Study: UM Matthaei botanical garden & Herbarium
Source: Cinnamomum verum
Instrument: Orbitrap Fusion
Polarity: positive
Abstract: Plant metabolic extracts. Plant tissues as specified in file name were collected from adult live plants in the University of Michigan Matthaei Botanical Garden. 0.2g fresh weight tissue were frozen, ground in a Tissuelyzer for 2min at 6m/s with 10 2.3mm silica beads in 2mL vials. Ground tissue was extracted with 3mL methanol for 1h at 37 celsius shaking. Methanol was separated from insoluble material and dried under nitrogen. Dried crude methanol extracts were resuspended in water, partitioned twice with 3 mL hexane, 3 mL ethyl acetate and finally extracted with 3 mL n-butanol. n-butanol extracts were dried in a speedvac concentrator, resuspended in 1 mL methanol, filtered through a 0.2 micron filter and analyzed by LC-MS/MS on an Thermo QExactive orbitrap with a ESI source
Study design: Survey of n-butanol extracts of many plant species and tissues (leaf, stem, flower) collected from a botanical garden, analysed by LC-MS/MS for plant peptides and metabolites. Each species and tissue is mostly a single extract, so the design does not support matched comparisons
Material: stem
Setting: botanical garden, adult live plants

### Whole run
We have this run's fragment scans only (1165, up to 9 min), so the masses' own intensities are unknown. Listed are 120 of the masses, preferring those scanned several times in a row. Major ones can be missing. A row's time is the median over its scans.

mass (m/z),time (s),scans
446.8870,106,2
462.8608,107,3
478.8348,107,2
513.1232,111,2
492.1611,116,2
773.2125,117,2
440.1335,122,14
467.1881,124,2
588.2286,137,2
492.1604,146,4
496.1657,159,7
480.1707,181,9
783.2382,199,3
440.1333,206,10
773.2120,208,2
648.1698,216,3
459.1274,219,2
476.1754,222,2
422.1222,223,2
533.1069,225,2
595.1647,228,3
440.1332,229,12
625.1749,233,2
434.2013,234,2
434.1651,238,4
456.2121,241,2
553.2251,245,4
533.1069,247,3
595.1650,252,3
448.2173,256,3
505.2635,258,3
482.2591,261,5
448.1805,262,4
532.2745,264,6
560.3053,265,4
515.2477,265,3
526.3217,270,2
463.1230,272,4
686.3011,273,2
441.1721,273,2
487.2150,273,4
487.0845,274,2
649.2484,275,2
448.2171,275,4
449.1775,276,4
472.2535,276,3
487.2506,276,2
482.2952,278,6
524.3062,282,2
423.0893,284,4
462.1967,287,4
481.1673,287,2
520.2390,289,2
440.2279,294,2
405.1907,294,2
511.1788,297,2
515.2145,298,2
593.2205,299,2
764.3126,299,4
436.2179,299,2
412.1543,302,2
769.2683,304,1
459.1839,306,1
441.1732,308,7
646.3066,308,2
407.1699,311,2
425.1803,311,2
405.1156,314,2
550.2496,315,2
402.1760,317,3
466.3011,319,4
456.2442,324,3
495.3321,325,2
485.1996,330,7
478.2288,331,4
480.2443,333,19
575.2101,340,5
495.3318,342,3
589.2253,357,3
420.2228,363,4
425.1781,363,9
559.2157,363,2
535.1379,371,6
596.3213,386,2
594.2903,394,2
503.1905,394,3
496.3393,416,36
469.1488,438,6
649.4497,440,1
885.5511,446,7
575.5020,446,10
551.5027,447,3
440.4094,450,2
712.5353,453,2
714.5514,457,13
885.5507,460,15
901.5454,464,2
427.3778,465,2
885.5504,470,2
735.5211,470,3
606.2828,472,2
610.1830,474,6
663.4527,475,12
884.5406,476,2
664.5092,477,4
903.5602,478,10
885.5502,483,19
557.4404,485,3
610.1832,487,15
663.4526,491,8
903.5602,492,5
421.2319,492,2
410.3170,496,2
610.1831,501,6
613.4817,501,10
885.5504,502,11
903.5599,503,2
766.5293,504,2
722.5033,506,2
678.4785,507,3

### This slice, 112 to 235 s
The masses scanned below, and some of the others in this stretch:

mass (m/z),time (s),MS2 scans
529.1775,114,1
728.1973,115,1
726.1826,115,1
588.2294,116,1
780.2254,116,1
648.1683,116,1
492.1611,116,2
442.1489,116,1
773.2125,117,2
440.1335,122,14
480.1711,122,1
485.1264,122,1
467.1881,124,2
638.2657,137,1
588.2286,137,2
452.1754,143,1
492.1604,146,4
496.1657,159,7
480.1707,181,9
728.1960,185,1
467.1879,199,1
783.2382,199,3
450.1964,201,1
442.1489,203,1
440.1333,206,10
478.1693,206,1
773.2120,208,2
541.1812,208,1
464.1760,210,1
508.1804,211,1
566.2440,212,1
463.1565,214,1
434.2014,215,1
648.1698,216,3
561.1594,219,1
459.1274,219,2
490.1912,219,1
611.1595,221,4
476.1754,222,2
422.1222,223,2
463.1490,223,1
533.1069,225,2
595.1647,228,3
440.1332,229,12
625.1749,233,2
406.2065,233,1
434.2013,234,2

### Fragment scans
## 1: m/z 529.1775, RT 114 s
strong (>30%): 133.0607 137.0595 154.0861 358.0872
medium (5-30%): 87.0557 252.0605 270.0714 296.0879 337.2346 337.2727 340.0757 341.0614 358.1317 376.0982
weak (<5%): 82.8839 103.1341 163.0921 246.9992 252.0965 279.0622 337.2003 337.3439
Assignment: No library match. No formula scored well. Small ions: 154.0861 C8H12NO2+, 87.0557 C3H7N2O+.

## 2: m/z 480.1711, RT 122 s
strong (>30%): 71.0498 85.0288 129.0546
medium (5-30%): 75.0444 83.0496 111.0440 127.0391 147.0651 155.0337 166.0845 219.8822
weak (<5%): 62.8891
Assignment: Ion C19H30NO13+, likely [M+NH4]+ of C19H26O13; structure open. Estimated probability 0.99. Class: Organooxygen compounds.
Peak assignments:
m/z 155.0337 C7H7O4+
m/z 147.0651 C6H11O4+
m/z 129.0546 C6H9O3+
m/z 127.0391 C6H7O3+
m/z 111.0440 C6H7O2+
m/z 85.0288 C4H5O2+
m/z 83.0496 C5H7O+
m/z 75.0444 C3H7O2+
m/z 71.0498 C4H7O+

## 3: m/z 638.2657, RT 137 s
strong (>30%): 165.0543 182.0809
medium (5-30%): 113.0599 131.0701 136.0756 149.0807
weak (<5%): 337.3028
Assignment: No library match. No formula scored well. Small ions: 149.0807 C6H13O4+, 136.0756 C8H10NO+, 131.0701 C6H11O3+, 113.0599 C6H9O2+.

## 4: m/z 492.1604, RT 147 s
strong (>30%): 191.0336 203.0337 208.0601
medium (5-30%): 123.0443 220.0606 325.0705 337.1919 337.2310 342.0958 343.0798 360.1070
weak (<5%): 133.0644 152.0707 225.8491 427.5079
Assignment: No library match. Candidate ion formulas, none certain: C22H26N3O10+, score 0.63. The first would be C22H25N3O10 as [M+H]+. Assuming C22H26N3O10+: fragment formulas: 325.0705 C18H13O6+, 220.0606 C11H10NO4+, 208.0601 C10H10NO4+, 203.0337 C11H7O4+, 191.0336 C10H7O4+, 152.0707 C8H10NO2+, 123.0443 C7H7O2+.

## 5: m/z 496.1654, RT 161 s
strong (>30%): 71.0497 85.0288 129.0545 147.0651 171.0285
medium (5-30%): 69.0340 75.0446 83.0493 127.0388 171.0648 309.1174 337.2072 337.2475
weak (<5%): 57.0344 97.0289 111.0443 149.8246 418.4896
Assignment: Composition C19H30NO14+; not identified further. Estimated probability 1.00.
Peak assignments:
m/z 309.1174 C12H21O9+
m/z 171.0648 C8H11O4+
m/z 171.0285 C7H7O5+
m/z 147.0651 C6H11O4+
m/z 129.0545 C6H9O3+
m/z 127.0388 C6H7O3+
m/z 111.0443 C6H7O2+
m/z 97.0289 C5H5O2+
m/z 85.0288 C4H5O2+
m/z 83.0493 C5H7O+
m/z 75.0446 C3H7O2+
m/z 71.0497 C4H7O+
m/z 69.0340 C4H5O+
m/z 57.0344 C3H5O+

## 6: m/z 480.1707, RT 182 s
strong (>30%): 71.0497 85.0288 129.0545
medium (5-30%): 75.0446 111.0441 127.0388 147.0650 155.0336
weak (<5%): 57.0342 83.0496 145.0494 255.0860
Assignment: Ion C19H30NO13+, likely [M+NH4]+ of C19H26O13; structure open. Estimated probability 1.00. Class: Organooxygen compounds.
Peak assignments:
m/z 155.0336 C7H7O4+
m/z 147.0650 C6H11O4+
m/z 129.0545 C6H9O3+
m/z 127.0388 C6H7O3+
m/z 111.0441 C6H7O2+
m/z 85.0288 C4H5O2+
m/z 83.0496 C5H7O+
m/z 75.0446 C3H7O2+
m/z 71.0497 C4H7O+
m/z 57.0342 C3H5O+

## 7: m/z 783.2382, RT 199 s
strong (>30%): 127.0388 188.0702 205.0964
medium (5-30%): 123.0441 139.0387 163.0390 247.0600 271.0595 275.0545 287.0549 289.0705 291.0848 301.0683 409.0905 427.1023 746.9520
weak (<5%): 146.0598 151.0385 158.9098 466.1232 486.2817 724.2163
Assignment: Tentative composition C41H39N2O14+. Estimated probability 0.68.
Peak assignments:
m/z 427.1023 C22H19O9+
m/z 289.0705 C15H13O6+
m/z 287.0549 C15H11O6+
m/z 275.0545 C14H11O6+
m/z 271.0595 C15H11O5+
m/z 247.0600 C13H11O5+
m/z 205.0964 C11H13N2O2+
m/z 188.0702 C11H10NO2+
m/z 163.0390 C9H7O3+
m/z 146.0598 C9H8NO+
m/z 139.0387 C7H7O3+
m/z 127.0388 C6H7O3+
m/z 123.0441 C7H7O2+

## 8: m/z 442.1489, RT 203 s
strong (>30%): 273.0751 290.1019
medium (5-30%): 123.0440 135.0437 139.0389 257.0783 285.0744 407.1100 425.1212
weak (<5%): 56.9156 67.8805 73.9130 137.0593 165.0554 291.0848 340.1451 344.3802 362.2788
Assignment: Composition C23H24NO8+; not identified further. Estimated probability 0.99.
Peak assignments:
m/z 290.1019 C15H16NO5+
m/z 273.0751 C15H13O5+
m/z 165.0554 C9H9O3+
m/z 139.0389 C7H7O3+
m/z 137.0593 C8H9O2+
m/z 135.0437 C8H7O2+
m/z 123.0440 C7H7O2+

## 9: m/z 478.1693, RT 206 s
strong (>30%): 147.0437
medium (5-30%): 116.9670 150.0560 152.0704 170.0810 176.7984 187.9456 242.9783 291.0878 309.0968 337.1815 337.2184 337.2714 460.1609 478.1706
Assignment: Ion C23H28NO10+, likely [M+H]+ of C23H27NO10; structure open. Estimated probability 0.91.
Peak assignments:
m/z 478.1706 C23H28NO10+ precursor
m/z 460.1609 C23H26NO9+ (loss of H2O)
m/z 309.0968 C15H17O7+
m/z 170.0810 C8H12NO3+
m/z 152.0704 C8H10NO2+
m/z 150.0560 C8H8NO2+
m/z 147.0437 C9H7O2+

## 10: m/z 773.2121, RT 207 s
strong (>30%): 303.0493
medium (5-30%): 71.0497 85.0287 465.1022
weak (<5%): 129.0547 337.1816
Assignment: Ion C33H41O21+, likely [M+H]+ of C33H40O21; structure open. Estimated probability 1.00. Class: Flavonoids.
Peak assignments:
m/z 465.1022 C21H21O12+
m/z 303.0493 C15H11O7+
m/z 85.0287 C4H5O2+
m/z 71.0497 C4H7O+
Ranked candidates for C33H40O21 [M+H]+:
CC1OC(OC2C(Oc3c(-c4ccc(O)c(O)c4)oc4cc(OC5OC(CO)C(O)C(O)C5O)cc(O)c4c3=O)OC(CO)C(O)C2O)C(O)C(O)C1O (0.08)
CC1OC(OCC2OC(Oc3c(-c4ccc(O)cc4)oc4cc(O)c(OC5OC(CO)C(O)C(O)C5O)c(O)c4c3=O)C(O)C(O)C2O)C(O)C(O)C1O (0.04)
CC1OC(OCC2OC(Oc3cc(O)c4c(=O)c(OC5OC(CO)C(O)C(O)C5O)c(-c5ccc(O)c(O)c5)oc4c3)C(O)C(O)C2O)C(O)C(O)C1O (0.03)
something else (0.85)

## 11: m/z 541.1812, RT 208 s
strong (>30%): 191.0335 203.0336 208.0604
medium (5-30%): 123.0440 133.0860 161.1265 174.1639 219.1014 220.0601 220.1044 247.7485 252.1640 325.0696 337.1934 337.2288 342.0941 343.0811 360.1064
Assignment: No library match. No formula scored well. Small ions: 133.0860 C6H13O3+, 123.0440 C7H7O2+.

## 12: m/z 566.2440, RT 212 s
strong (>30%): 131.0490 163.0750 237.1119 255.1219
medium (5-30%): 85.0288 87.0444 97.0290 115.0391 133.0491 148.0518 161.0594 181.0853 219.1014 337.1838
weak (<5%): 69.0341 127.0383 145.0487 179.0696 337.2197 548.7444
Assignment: Ion C24H40NO14+, likely [M+NH4]+ of C24H36O14; structure open. Estimated probability 0.78.
Peak assignments:
m/z 237.1119 C13H17O4+
m/z 219.1014 C13H15O3+
m/z 181.0853 C10H13O3+
m/z 163.0750 C10H11O2+
m/z 161.0594 C10H9O2+
m/z 133.0491 C5H9O4+
m/z 131.0490 C9H7O+
m/z 115.0391 C5H7O3+
m/z 97.0290 C5H5O2+
m/z 87.0444 C4H7O2+
m/z 85.0288 C4H5O2+
m/z 69.0341 C4H5O+

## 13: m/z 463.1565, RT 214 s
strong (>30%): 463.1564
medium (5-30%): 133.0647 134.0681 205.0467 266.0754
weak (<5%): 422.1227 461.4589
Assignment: Ion C21H28NaO10+, likely [M+Na]+ of C21H28O10; structure open. Estimated probability 0.74.
Peak assignments:
m/z 463.1564 C21H28NaO10+ precursor
m/z 266.0754 C11H15NaO6+•
m/z 205.0467 C9H10NaO4+
m/z 133.0647 C9H9O+
Ranked candidates for C21H28O10 [M+Na]+:
COc1cc(C(O)C(CO)Oc2c(OC)cc(C(O)C(O)CO)cc2OC)ccc1O (0.44)
something else (0.56)

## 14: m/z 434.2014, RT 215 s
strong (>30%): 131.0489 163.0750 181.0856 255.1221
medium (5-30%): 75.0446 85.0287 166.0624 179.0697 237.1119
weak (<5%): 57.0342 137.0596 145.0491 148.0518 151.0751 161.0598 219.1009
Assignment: Tentatively COc1cc(C=CCO)ccc1OC(CO)COC1OC(CO)C(O)C(O)C1O or a related isomer (C19H28O10, [M+NH4]+). Estimated probability 0.52.
Peak assignments:
m/z 255.1221 C13H19O5+
m/z 237.1119 C13H17O4+
m/z 219.1009 C13H15O3+
m/z 181.0856 C10H13O3+
m/z 179.0697 C10H11O3+
m/z 163.0750 C10H11O2+
m/z 161.0598 C10H9O2+
m/z 151.0751 C9H11O2+
m/z 137.0596 C8H9O2+
m/z 131.0489 C9H7O+
m/z 85.0287 C4H5O2+
m/z 75.0446 C3H7O2+
m/z 57.0342 C3H5O+
Ranked candidates for C19H28O10 [M+NH4]+:
COc1cc(C=CCO)ccc1OC(CO)COC1OC(CO)C(O)C(O)C1O (0.28)
COc1cc(C=CCOC(CO)COC2OC(CO)C(O)C(O)C2O)ccc1O (0.13)
something else (0.59)

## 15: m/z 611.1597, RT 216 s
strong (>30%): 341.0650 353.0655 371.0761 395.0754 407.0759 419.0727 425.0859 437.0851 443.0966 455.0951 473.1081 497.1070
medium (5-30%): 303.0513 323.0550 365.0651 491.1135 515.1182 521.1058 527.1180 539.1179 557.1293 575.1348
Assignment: Composition C27H31O16+; not identified further. Estimated probability 1.00.
Peak assignments:
m/z 557.1293 C27H25O13+ (loss of 3 H2O)
m/z 539.1179 C27H23O12+
m/z 527.1180 C26H23O12+
m/z 515.1182 C25H23O12+
m/z 497.1070 C25H21O11+
m/z 473.1081 C23H21O11+
m/z 443.0966 C22H19O10+
m/z 371.0761 C19H15O8+
m/z 353.0655 C19H13O7+
m/z 341.0650 C18H13O7+
m/z 323.0550 C18H11O6+

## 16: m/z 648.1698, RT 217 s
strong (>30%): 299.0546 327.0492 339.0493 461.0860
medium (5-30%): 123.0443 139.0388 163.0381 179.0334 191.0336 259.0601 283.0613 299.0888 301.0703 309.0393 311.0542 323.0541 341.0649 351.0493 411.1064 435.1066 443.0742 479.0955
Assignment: Tentatively O=c1ccc2c3c(c(O)cc2o1)C(c1c(O)cc(O)c2c1OC(c1ccc(O)c(O)c1)C(O)C2)C(O)C(c1ccc(O)c(O)c1)O3 or a related isomer (C33H26O13, [M+NH4]+). Estimated probability 0.50.
Peak assignments:
m/z 461.0860 C25H17O9+
m/z 351.0493 C19H11O7+
m/z 339.0493 C18H11O7+
m/z 309.0393 C17H9O6+
m/z 301.0703 C16H13O6+
m/z 299.0546 C16H11O6+
m/z 283.0613 C16H11O5+
m/z 259.0601 C14H11O5+
m/z 191.0336 C10H7O4+
m/z 179.0334 C9H7O4+
m/z 139.0388 C7H7O3+
m/z 123.0443 C7H7O2+

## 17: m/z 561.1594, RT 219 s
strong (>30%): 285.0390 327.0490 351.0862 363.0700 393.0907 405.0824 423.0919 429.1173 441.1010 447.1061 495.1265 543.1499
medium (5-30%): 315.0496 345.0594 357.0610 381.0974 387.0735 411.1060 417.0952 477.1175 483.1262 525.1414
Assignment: Ion C27H29O13+, likely [M+H]+ of C27H28O13; structure open.

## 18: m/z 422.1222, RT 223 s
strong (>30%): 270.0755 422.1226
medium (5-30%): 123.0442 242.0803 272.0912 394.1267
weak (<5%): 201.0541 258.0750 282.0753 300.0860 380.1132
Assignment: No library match. No formula scored well. Small ions: 123.0442 C7H7O2+.

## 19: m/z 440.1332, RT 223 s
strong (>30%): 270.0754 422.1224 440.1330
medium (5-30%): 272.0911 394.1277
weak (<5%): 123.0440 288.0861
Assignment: Ion C23H22NO8+, likely [M+H]+ of C23H21NO8; structure open. Estimated probability 0.72.
Peak assignments:
m/z 440.1330 C23H22NO8+ precursor
m/z 394.1277 C22H20NO6+ (loss of CH2O2)
m/z 272.0911 C15H14NO4+
m/z 270.0754 C15H12NO4+
m/z 123.0440 C7H7O2+

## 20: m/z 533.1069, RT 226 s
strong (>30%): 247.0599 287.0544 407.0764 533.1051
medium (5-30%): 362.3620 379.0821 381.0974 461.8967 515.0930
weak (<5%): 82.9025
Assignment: Ion C28H21O11+, likely [M+H]+ of C28H20O11; structure open. Estimated probability 0.78.
Peak assignments:
m/z 533.1051 C28H21O11+ precursor
m/z 407.0764 C22H15O8+
m/z 381.0974 C21H17O7+
m/z 379.0821 C21H15O7+
m/z 287.0544 C15H11O6+
m/z 247.0599 C13H11O5+

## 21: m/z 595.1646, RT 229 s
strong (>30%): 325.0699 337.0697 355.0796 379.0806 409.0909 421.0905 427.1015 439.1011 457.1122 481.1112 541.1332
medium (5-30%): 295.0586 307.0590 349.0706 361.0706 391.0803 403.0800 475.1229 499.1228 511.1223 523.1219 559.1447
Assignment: [M+H]+, C27H30O15, O=c1cc(-c2ccc(O)cc2)oc2c(C3OC(CO)C(O)C(O)C3O)c(O)c(C3OC(CO)C(O)C(O)C3O)c(O)c12, Vicenin 2 [level 2]. Belongs to Phenylpropanoids and polyketides / Flavonoids.
Peak assignments:
m/z 559.1447 C27H27O13+ (loss of 2 H2O)
m/z 541.1332 C27H25O12+ (loss of 3 H2O)
m/z 499.1228 C25H23O11+
m/z 457.1122 C23H21O10+
m/z 427.1015 C22H19O9+

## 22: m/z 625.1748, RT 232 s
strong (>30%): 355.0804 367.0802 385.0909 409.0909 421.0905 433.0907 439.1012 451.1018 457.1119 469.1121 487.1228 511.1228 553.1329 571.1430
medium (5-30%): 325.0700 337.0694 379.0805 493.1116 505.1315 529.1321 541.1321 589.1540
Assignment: Composition C28H33O16+; not identified further.

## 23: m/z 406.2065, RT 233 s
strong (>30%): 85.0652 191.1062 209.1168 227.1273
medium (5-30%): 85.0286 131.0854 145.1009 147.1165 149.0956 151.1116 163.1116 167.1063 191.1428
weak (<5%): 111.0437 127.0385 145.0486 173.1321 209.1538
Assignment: [M+NH4]+ of C18H28O9; probably 12:4+3O fatty acyl hexoside, O=C(O)CC1CCC(=O)C1CC=CCCOC1OC(CO)C(O)C(O)C1O or a near isomer. Estimated probability 0.74. Class: Fatty Acyls.
Peak assignments:
m/z 227.1273 C12H19O4+
m/z 209.1168 C12H17O3+
m/z 191.1428 C13H19O+
m/z 191.1062 C12H15O2+
m/z 167.1063 C10H15O2+
m/z 163.1116 C11H15O+
m/z 151.1116 C10H15O+
m/z 149.0956 C10H13O+
m/z 147.1165 C11H15+
m/z 145.1009 C11H13+
m/z 131.0854 C10H11+
m/z 85.0652 C5H9O+
m/z 85.0286 C4H5O2+
Ranked candidates for C18H28O9 [M+NH4]+:
12:4+3O fatty acyl hexoside, O=C(O)CC1CCC(=O)C1CC=CCCOC1OC(CO)C(O)C(O)C1O (0.35)
beta-Glucopyranosyl-11-hydroxyjasmonic acid, CC(C=CCC1C(=O)CCC1CC(=O)O)OC1OC(CO)C(O)C(O)C1O (0.09)
O=C(O)CC1CCC(=O)C1CC=CCCOC1C(CO)OC(O)C(O)C1O (0.06)
CC(C=CCC1C(=O)CCC1CC(=O)O)OC1(O)C(CO)OCC(O)C1O (0.03)
something else (0.47)

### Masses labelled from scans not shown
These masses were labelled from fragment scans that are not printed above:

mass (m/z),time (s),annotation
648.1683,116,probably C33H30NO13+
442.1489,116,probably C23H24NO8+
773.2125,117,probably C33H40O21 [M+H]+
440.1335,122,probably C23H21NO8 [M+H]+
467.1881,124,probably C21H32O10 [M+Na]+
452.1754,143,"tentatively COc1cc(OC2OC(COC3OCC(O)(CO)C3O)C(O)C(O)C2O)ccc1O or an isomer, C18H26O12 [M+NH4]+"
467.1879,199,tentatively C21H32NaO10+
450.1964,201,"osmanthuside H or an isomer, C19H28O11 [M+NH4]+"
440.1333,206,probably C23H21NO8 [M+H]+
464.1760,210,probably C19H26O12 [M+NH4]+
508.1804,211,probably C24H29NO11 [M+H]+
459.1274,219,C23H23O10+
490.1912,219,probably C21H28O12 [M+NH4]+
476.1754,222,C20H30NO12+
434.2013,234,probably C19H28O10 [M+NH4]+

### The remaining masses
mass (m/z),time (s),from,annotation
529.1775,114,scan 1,no label
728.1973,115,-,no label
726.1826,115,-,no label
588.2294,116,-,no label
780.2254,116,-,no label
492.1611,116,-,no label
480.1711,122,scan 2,probably C19H26O13 [M+NH4]+
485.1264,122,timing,probably [M+Na]+ of the molecule that gives 480.1711 (C19H26O13)
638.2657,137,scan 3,no label
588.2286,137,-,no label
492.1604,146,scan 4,no label
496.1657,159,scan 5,C19H30NO14+
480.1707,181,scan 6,probably C19H26O13 [M+NH4]+
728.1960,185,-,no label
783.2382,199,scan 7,tentatively C41H39N2O14+
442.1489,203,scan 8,C23H24NO8+
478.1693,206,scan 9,probably C23H27NO10 [M+H]+
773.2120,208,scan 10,probably C33H40O21 [M+H]+
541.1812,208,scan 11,no label
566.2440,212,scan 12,probably C24H36O14 [M+NH4]+
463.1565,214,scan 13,probably C21H28O10 [M+Na]+
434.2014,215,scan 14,"tentatively COc1cc(C=CCO)ccc1OC(CO)COC1OC(CO)C(O)C(O)C1O or an isomer, C19H28O10 [M+NH4]+"
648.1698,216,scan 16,"tentatively O=c1ccc2c3c(c(O)cc2o1)C(c1c(O)cc(O)c2c1OC(c1ccc(O)c(O)c1)C(O)C2)C(O)C(c1ccc(O)c(O)c1)O3 or an isomer, C33H26O13 [M+NH4]+"
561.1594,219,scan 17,probably C27H28O13 [M+H]+
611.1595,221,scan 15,C27H31O16+
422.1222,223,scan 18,no label
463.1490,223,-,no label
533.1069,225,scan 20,probably C28H20O11 [M+H]+
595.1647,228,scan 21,"putatively Vicenin 2, C27H30O15 [M+H]+"
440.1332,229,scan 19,probably C23H21NO8 [M+H]+
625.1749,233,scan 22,probably C28H33O16+
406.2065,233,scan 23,"likely 12:4+3O fatty acyl hexoside or an isomer, C18H28O9 [M+NH4]+"

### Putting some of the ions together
- At 122 s, 2 masses probably come from one molecule, C19H26O13: 480.1711 [M+NH4]+ and 485.1264 [M+Na]+.